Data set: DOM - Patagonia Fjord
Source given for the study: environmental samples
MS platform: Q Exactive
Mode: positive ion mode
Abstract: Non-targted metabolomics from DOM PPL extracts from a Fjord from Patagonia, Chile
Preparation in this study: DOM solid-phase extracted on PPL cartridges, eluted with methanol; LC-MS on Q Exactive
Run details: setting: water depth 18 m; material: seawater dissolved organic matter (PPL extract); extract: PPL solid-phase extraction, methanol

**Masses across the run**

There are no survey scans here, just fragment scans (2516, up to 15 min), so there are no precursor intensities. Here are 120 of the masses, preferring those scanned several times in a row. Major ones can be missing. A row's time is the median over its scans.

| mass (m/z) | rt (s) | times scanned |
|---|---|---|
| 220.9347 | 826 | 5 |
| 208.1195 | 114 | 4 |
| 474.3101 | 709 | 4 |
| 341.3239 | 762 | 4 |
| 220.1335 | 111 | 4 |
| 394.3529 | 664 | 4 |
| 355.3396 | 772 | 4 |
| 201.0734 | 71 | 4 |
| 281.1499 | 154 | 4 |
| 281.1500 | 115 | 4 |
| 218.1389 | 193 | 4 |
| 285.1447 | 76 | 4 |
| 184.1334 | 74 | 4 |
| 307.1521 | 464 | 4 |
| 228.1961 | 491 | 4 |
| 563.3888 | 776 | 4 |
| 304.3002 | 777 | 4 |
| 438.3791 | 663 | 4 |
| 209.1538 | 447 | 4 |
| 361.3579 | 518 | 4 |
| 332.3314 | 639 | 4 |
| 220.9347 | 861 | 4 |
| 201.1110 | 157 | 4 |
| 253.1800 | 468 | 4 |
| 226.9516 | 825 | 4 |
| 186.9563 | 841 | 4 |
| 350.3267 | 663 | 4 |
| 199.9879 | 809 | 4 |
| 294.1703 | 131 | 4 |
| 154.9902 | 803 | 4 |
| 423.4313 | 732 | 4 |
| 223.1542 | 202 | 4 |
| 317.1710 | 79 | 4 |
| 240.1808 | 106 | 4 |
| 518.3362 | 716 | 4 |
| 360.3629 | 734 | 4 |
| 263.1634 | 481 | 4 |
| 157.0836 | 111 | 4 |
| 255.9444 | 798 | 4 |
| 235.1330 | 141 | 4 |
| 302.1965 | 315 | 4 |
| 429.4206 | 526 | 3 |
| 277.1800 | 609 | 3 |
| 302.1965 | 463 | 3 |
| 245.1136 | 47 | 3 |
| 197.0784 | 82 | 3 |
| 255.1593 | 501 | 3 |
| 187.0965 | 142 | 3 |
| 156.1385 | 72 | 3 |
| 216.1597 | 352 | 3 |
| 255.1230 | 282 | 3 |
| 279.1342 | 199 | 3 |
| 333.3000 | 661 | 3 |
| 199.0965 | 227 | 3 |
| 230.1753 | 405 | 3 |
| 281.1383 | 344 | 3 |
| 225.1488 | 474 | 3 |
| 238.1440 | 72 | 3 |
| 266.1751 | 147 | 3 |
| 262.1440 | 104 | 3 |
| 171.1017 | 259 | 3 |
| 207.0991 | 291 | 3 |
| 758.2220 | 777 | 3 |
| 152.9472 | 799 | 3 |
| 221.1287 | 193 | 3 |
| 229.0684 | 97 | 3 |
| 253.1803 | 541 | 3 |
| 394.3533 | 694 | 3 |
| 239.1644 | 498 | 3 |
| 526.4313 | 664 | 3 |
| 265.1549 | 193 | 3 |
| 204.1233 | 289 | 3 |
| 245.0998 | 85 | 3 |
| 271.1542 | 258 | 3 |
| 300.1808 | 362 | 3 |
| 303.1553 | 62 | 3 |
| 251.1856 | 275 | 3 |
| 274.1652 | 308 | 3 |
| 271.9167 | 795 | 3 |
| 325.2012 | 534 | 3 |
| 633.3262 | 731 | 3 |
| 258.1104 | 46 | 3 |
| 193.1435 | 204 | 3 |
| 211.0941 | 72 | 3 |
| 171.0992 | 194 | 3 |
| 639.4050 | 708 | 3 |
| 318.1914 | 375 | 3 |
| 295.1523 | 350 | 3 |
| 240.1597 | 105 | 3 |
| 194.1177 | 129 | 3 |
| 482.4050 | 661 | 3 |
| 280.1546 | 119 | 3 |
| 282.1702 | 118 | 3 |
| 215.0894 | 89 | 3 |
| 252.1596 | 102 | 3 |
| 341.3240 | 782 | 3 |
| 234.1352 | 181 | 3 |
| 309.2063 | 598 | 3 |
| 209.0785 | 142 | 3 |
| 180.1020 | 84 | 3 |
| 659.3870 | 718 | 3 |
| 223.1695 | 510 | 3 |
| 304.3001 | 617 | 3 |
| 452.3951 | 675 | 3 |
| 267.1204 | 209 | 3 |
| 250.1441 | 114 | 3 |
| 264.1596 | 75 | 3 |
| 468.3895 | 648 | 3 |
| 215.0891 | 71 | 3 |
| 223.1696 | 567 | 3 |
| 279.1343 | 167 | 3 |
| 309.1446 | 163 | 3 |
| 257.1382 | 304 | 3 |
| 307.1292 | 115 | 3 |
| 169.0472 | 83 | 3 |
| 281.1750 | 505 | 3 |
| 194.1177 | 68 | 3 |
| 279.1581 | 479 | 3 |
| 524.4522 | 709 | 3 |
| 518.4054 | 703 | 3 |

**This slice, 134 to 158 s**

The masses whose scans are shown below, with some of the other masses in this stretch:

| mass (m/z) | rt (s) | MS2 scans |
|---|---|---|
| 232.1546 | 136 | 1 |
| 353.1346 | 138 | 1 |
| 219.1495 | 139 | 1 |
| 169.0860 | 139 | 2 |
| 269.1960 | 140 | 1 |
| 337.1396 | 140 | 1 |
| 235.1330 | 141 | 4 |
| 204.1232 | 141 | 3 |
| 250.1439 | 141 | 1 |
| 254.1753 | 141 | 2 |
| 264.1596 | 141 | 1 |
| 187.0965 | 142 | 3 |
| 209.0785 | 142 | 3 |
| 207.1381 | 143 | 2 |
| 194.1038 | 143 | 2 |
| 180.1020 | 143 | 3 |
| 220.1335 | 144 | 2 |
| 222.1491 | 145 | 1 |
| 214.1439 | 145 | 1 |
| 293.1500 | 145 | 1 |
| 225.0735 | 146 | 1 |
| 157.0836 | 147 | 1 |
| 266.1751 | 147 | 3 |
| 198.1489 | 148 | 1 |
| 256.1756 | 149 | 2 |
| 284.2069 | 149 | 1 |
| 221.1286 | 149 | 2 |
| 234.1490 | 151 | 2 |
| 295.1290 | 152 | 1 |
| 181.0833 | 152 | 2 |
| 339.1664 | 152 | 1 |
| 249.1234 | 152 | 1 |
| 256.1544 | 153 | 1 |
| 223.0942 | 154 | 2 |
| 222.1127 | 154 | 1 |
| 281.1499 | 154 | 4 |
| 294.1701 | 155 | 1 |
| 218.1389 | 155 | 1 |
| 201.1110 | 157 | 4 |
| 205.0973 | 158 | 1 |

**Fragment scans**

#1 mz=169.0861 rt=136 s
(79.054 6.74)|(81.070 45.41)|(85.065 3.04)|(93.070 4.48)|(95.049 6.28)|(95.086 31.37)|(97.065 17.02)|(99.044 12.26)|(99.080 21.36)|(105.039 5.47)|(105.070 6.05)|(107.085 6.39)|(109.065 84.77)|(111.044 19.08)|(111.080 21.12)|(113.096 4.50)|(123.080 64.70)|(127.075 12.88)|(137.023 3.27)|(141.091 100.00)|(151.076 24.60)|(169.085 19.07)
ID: The ion is C9H13O3+.
Peak formulas, by exact mass: m/z 169.085 C9H13O3+ (precursor); m/z 151.076 C9H11O2+ (H2O lost); m/z 141.091 C8H13O2+ (CO lost); m/z 127.075 C7H11O2+ (C2H2O lost); m/z 113.096 C7H13O+ (C2O2 lost); m/z 111.080 C7H11O+ (C2H2O2 lost); m/z 111.044 C6H7O2+ (C3H6O lost); m/z 109.065 C7H9O+ (C2H4O2 lost); m/z 107.085 C8H11+ (CH2O3 lost); m/z 105.070 C8H9+ (CH2O2 + H2O lost); m/z 99.080 C6H11O+ (C3H2O2 lost); m/z 99.044 C5H7O2+ (C4H6O lost); m/z 97.065 C6H9O+ (C3H4O2 lost); m/z 95.086 C7H11+ (C2H2O3 lost); m/z 95.049 C6H7O+ (C3H6O2 lost); m/z 93.070 C7H9+ (C2H4O3 lost); m/z 81.070 C6H9+ (C3H4O3 lost); m/z 79.054 C6H7+ (C3H6O3 lost)

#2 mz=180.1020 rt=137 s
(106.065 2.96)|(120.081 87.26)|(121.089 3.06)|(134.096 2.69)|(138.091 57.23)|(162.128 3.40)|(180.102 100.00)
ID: The ion is C10H14NO2+.
Peak formulas, by exact mass: m/z 180.102 C10H14NO2+ (precursor); m/z 138.091 C8H12NO+ (C2H2O lost); m/z 120.081 C8H10N+ (C2H4O2 lost)

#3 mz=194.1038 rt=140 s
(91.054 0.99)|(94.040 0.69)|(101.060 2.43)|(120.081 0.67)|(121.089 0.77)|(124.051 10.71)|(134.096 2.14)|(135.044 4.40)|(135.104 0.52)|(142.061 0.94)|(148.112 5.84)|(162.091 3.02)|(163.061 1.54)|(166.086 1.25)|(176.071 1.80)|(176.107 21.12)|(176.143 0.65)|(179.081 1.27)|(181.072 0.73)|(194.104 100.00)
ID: Ion formula probably C8H12N5O+.

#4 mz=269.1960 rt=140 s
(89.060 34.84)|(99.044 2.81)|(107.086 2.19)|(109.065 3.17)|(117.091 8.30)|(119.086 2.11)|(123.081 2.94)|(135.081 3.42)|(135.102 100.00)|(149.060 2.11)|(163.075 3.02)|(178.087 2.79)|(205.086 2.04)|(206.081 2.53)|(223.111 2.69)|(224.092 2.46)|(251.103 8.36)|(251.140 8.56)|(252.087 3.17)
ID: The ion is C12H29O6+. Likely class: Organooxygen compounds.
Peak formulas, by exact mass: m/z 135.102 C6H15O3+ (C6H14O3 lost); m/z 117.091 C6H13O2+; m/z 89.060 C4H9O2+

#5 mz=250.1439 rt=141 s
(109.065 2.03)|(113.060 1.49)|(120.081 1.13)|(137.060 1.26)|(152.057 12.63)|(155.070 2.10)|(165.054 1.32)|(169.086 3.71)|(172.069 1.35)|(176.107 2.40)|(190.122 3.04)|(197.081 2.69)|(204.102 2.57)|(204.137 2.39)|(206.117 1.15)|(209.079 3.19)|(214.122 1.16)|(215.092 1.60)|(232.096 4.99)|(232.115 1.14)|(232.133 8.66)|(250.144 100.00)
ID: The ion is C14H20NO3+.
Peak formulas, by exact mass: m/z 250.144 C14H20NO3+ (precursor); m/z 232.133 C14H18NO2+ (H2O lost); m/z 214.122 C14H16NO+ (2 H2O lost); m/z 206.117 C12H16NO2+ (C2H4O lost); m/z 204.137 C13H18NO+ (CH2O2 lost); m/z 204.102 C12H14NO2+ (C2H6O lost); m/z 190.122 C12H16NO+ (C2H4O2 lost); m/z 176.107 C11H14NO+ (C3H6O2 lost); m/z 169.086 C9H13O3+ (C5H7N lost); m/z 165.054 C9H9O3+ (C5H11N lost); m/z 155.070 C8H11O3+ (C6H9N lost); m/z 137.060 C8H9O2+ (C6H11NO lost); m/z 120.081 C8H10N+ (C6H10O3 lost); m/z 113.060 C6H9O2+ (C8H11NO lost); m/z 109.065 C7H9O+ (C7H11NO2 lost)

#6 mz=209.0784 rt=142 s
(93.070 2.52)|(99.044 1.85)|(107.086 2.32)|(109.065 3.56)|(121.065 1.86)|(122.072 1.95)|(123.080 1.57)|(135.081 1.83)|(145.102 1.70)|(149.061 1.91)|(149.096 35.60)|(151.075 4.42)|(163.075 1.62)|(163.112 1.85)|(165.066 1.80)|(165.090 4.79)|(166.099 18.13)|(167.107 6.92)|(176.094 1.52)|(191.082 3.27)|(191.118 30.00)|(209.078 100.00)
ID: Ion formula probably C9H14NaO4+.

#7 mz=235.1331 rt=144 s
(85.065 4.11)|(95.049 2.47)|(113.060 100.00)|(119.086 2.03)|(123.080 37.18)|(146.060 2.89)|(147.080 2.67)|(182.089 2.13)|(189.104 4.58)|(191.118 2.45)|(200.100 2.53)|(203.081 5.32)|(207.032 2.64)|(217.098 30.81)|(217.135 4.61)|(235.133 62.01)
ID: C14H19O3+; most likely C14H18O3 as [M+H]+. No structure assigned.
Peak formulas, by exact mass: m/z 235.133 C14H19O3+ (precursor); m/z 113.060 C6H9O2+ (C8H10O lost); m/z 85.065 C5H9O+ (C9H10O2 lost)

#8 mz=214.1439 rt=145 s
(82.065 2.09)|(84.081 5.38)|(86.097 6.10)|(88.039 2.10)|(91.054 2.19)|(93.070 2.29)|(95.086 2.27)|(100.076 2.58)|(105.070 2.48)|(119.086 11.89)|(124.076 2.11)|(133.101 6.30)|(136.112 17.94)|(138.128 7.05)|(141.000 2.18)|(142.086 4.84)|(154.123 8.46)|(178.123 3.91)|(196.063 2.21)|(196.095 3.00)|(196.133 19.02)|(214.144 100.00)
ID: The ion is C11H20NO3+.
Peak formulas, by exact mass: m/z 214.144 C11H20NO3+ (precursor); m/z 196.133 C11H18NO2+ (H2O lost); m/z 178.123 C11H16NO+ (2 H2O lost); m/z 154.123 C9H16NO+ (C2H4O2 lost); m/z 142.086 C7H12NO2+ (C4H8O lost); m/z 138.128 C9H16N+ (C2H4O3 lost); m/z 136.112 C9H14N+ (C2H6O3 lost); m/z 124.076 C7H10NO+ (C4H10O2 lost); m/z 119.086 C9H11+; m/z 105.070 C8H9+; m/z 100.076 C5H10NO+ (C6H10O2 lost); m/z 95.086 C7H11+ (C4H9NO3 lost); m/z 93.070 C7H9+ (C4H11NO3 lost); m/z 91.054 C7H7+; m/z 88.039 C3H6NO2+ (C8H14O lost); m/z 86.097 C5H12N+ (C6H8O3 lost); m/z 84.081 C5H10N+ (C6H10O3 lost); m/z 82.065 C5H8N+ (C6H12O3 lost)

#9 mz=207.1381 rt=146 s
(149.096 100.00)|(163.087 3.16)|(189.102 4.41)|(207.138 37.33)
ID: The ion is C13H19O2+.
Peak formulas, by exact mass: m/z 207.138 C13H19O2+ (precursor); m/z 149.096 C10H13O+ (C3H6O lost)

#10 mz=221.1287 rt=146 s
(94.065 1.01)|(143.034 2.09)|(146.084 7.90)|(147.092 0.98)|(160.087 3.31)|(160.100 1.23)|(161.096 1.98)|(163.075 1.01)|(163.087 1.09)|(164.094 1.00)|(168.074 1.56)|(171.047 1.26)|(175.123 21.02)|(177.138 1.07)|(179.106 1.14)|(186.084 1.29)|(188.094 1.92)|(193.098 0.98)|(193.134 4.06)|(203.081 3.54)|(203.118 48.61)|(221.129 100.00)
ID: C12H17N2O2+; most likely C12H16N2O2 as [M+H]+. No structure assigned.
Peak formulas, by exact mass: m/z 221.129 C12H17N2O2+ (precursor); m/z 203.118 C12H15N2O+ (H2O lost); m/z 193.134 C11H17N2O+ (CO lost); m/z 175.123 C11H15N2+ (CH2O2 lost); m/z 161.096 C11H13O+ (CH4N2O lost); m/z 146.084 C9H10N2+•

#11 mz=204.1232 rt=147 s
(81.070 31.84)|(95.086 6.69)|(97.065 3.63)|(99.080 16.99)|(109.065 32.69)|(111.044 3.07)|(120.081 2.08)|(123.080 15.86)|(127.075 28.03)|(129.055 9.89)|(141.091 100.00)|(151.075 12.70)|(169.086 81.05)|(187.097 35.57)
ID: C9H18NO4+; most likely C9H14O4 as [M+NH4]+. No structure assigned.
Peak formulas, by exact mass: m/z 187.097 C9H15O4+ (NH3 lost); m/z 169.086 C9H13O3+ (H2O + NH3 lost); m/z 151.075 C9H11O2+ (2 H2O + NH3 lost); m/z 141.091 C8H13O2+ (CH5NO2 lost); m/z 129.055 C6H9O3+ (C3H9NO lost); m/z 127.075 C7H11O2+ (C2H7NO2 lost); m/z 109.065 C7H9O+; m/z 99.080 C6H11O+ (C3H7NO3 lost); m/z 95.086 C7H11+ (C2H7NO4 lost); m/z 81.070 C6H9+ (C3H9NO4 lost)

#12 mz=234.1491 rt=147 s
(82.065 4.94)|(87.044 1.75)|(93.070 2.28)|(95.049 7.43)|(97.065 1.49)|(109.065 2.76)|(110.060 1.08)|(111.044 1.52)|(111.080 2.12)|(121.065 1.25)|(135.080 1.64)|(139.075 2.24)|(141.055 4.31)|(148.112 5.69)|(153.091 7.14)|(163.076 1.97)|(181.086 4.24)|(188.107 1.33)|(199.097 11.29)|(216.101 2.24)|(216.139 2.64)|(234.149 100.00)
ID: The ion is C14H20NO2+.
Peak formulas, by exact mass: m/z 234.149 C14H20NO2+ (precursor); m/z 216.139 C14H18NO+ (H2O lost); m/z 188.107 C12H14NO+ (C2H6O lost); m/z 163.076 C10H11O2+ (C4H9N lost); m/z 153.091 C9H13O2+ (C5H7N lost); m/z 148.112 C10H14N+ (C4H6O2 lost); m/z 139.075 C8H11O2+ (C6H9N lost); m/z 135.080 C9H11O+ (C5H9NO lost); m/z 121.065 C8H9O+ (C6H11NO lost); m/z 111.080 C7H11O+ (C7H9NO lost); m/z 111.044 C6H7O2+ (C8H13N lost); m/z 110.060 C6H8NO+ (C8H12O lost); m/z 109.065 C7H9O+ (C7H11NO lost); m/z 97.065 C6H9O+ (C8H11NO lost); m/z 95.049 C6H7O+ (C8H13NO lost); m/z 93.070 C7H9+ (C7H11NO2 lost); m/z 87.044 C4H7O2+ (C10H13N lost); m/z 82.065 C5H8N+ (C9H12O2 lost)

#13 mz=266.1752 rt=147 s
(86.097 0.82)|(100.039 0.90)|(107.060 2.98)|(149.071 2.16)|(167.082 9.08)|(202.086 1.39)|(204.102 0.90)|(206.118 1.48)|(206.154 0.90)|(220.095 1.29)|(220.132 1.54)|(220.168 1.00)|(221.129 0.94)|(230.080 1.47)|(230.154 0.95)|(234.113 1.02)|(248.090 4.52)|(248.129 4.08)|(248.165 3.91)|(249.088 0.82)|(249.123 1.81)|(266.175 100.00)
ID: The ion is C15H24NO3+. A better scan would help confirm this.

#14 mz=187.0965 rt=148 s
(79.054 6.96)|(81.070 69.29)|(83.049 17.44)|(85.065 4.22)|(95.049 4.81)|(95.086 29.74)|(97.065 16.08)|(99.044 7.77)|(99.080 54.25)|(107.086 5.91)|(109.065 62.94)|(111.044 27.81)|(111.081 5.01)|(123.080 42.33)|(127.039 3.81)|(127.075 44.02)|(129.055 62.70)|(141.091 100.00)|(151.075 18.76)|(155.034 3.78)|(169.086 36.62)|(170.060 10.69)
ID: Elutes with scan 11, and together they fit one molecule, C9H14O4, as [M+NH4]+ there and [M+H]+ here. So this ion is probably C9H15O4+.
Peak formulas, by exact mass: m/z 169.086 C9H13O3+ (H2O lost); m/z 151.075 C9H11O2+ (2 H2O lost); m/z 141.091 C8H13O2+ (CH2O2 lost); m/z 129.055 C6H9O3+ (C3H6O lost); m/z 127.075 C7H11O2+ (C2H4O2 lost); m/z 111.081 C7H11O+ (C2H4O3 lost); m/z 111.044 C6H7O2+ (C3H8O2 lost); m/z 109.065 C7H9O+ (C2H6O3 lost); m/z 107.086 C8H11+ (CH4O4 lost); m/z 99.080 C6H11O+ (C3H4O3 lost); m/z 99.044 C5H7O2+ (C4H8O2 lost); m/z 97.065 C6H9O+ (C3H6O3 lost); m/z 95.086 C7H11+ (C2H4O4 lost); m/z 95.049 C6H7O+ (C3H8O3 lost); m/z 85.065 C5H9O+ (C4H6O3 lost); m/z 83.049 C5H7O+ (C4H8O3 lost); m/z 81.070 C6H9+ (C3H6O4 lost); m/z 79.054 C6H7+ (C3H8O4 lost)

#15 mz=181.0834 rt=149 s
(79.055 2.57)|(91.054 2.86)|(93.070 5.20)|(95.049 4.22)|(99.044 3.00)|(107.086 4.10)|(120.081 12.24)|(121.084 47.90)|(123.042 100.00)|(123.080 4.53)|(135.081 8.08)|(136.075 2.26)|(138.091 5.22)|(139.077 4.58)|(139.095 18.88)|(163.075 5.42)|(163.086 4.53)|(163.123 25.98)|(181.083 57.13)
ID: Formula: undetermined. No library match.

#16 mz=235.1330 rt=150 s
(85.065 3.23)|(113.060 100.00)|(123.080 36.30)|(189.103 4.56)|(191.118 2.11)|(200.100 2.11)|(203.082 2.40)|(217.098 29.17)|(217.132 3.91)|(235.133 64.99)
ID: C14H19O3+; most likely C14H18O3 as [M+H]+. No structure assigned.
Peak formulas, by exact mass: m/z 235.133 C14H19O3+ (precursor); m/z 113.060 C6H9O2+ (C8H10O lost)

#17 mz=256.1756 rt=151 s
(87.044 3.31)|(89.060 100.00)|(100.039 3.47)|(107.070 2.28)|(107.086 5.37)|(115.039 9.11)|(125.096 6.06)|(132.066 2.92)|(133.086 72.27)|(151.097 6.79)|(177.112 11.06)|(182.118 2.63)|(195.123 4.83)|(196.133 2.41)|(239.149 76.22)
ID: [M+NH4]+ of C10H22O6: pentaethylene glycol, OCCOCCOCCOCCOCCO. Likely class: Organooxygen compounds.
Peak formulas, by exact mass: m/z 239.149 C10H23O6+ (NH3 lost); m/z 195.123 C8H19O5+ (*OCCOCCOCCOCCO); m/z 177.112 C8H17O4+ (*CCOCCOCCOCCO); m/z 151.097 C6H15O4+ (*OCCOCCOCCO); m/z 125.096 C8H13O+; m/z 115.039 C5H7O3+; m/z 107.086 C8H11+; m/z 89.060 C4H9O2+ (*CCOCCO)
Candidates for C10H22O6 [M+NH4]+, with the chance of each: pentaethylene glycol, OCCOCCOCCOCCOCCO 0.91; not listed 0.09

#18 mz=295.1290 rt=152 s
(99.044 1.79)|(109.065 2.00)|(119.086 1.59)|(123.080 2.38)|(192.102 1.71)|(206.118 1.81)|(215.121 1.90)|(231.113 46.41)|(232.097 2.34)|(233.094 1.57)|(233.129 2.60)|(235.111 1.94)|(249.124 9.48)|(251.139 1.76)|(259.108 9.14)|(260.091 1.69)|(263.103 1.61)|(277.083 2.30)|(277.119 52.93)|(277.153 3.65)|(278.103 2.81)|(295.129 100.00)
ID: The ion is C14H19N2O5+.
Peak formulas, by exact mass: m/z 295.129 C14H19N2O5+ (precursor); m/z 278.103 C14H16NO5+ (NH3 lost); m/z 277.119 C14H17N2O4+ (H2O lost); m/z 259.108 C14H15N2O3+ (2 H2O lost); m/z 249.124 C13H17N2O3+ (CH2O2 lost); m/z 233.129 C13H17N2O2+ (CH2O3 lost); m/z 232.097 C13H14NO3+ (CH5NO2 lost); m/z 231.113 C13H15N2O2+ (CH2O2 + H2O lost)

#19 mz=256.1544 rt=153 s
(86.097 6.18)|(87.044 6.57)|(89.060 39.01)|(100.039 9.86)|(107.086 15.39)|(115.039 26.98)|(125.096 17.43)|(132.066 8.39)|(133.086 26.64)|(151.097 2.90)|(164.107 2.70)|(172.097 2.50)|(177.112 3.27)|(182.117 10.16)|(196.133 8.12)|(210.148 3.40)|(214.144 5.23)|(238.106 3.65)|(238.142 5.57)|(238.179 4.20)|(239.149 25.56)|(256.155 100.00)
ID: C13H22NO4+; most likely C13H21NO4 as [M+H]+. No structure assigned.
Peak formulas, by exact mass: m/z 256.155 C13H22NO4+ (precursor); m/z 214.144 C11H20NO3+ (C2H2O lost); m/z 210.148 C12H20NO2+ (CH2O2 lost); m/z 196.133 C11H18NO2+ (C2H4O2 lost); m/z 182.117 C10H16NO2+ (C3H6O2 lost); m/z 177.112 C8H17O4+ (C5H5N lost); m/z 172.097 C8H14NO3+ (C5H8O lost); m/z 164.107 C10H14NO+ (C3H8O3 lost); m/z 151.097 C6H15O4+ (C7H7N lost); m/z 132.066 C5H10NO3+ (C8H12O lost); m/z 125.096 C8H13O+ (C5H9NO3 lost); m/z 115.039 C5H7O3+ (C8H15NO lost); m/z 107.086 C8H11+ (C5H11NO4 lost); m/z 100.039 C4H6NO2+ (C9H16O2 lost); m/z 89.060 C4H9O2+ (C9H13NO2 lost); m/z 87.044 C4H7O2+ (C9H15NO2 lost); m/z 86.097 C5H12N+ (C8H10O4 lost)

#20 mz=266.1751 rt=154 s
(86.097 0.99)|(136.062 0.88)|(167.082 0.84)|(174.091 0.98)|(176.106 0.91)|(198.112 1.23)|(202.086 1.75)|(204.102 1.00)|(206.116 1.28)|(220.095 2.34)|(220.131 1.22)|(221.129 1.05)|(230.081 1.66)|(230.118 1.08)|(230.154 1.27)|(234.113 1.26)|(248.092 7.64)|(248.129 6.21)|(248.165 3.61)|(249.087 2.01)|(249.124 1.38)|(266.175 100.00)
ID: Ion formula probably C15H24NO3+.

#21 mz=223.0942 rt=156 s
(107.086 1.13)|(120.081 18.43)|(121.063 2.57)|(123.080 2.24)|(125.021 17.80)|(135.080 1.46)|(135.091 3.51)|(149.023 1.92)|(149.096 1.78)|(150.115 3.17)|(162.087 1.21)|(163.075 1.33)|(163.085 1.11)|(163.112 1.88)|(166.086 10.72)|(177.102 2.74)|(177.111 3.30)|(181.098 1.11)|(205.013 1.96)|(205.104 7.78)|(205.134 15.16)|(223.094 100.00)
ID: By mass alone: 166.086 C9H12NO2+, 120.081 C8H10N+, 107.086 C8H11+. Commonly read as 120.081 (phenylalanine immonium), though other structures fit. Formula: undetermined. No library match.

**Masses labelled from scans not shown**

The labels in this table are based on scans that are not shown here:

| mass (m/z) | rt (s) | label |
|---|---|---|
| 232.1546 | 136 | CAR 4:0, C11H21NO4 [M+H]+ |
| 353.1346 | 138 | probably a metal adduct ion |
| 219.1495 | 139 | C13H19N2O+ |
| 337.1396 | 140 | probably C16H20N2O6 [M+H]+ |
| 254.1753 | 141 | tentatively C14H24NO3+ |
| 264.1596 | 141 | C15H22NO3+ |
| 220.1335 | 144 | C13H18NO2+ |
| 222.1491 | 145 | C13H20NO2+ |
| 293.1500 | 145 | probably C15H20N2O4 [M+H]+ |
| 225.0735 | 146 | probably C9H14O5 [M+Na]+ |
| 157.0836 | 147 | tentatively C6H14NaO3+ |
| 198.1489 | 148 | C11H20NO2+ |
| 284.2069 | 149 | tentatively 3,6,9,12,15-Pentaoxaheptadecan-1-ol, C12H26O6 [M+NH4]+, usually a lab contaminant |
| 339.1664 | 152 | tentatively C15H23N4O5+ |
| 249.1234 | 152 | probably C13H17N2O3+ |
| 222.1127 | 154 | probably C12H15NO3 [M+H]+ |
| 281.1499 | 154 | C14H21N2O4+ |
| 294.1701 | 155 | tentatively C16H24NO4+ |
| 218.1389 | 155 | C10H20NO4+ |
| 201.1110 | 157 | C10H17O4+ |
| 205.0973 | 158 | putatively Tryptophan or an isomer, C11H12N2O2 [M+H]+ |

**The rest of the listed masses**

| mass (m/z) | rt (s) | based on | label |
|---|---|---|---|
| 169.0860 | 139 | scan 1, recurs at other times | C9H13O3+ (perhaps background, or a peak's tail) |
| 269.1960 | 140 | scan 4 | C12H29O6+ |
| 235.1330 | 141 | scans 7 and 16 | probably C14H18O3 [M+H]+ |
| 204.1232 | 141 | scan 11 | probably C9H14O4 [M+NH4]+ |
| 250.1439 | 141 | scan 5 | C14H20NO3+ |
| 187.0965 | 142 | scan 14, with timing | probably [M+H]+ of the molecule that gives 204.1232 (C9H14O4) |
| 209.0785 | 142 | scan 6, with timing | probably [M+Na]+ of the molecule that gives 204.1232 (C9H14O4) |
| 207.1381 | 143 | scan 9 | C13H19O2+ |
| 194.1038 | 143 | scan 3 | tentatively C8H12N5O+ |
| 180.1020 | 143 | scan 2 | C10H14NO2+ |
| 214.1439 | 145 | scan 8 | C11H20NO3+ |
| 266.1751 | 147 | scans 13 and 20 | probably C15H24NO3+ |
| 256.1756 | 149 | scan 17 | pentaethylene glycol, C10H22O6 [M+NH4]+, usually a lab contaminant |
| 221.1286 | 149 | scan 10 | probably C12H16N2O2 [M+H]+ |
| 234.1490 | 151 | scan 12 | C14H20NO2+ |
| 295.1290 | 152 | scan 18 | C14H19N2O5+ |
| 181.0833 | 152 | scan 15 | unlabelled |
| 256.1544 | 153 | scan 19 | probably C13H21NO4 [M+H]+ |
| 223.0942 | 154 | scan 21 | unlabelled |

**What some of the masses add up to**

- At 141 s, 3 masses probably come from one molecule, C9H14O4: 204.1232 [M+NH4]+, 187.0965 [M+H]+ and 209.0785 [M+Na]+.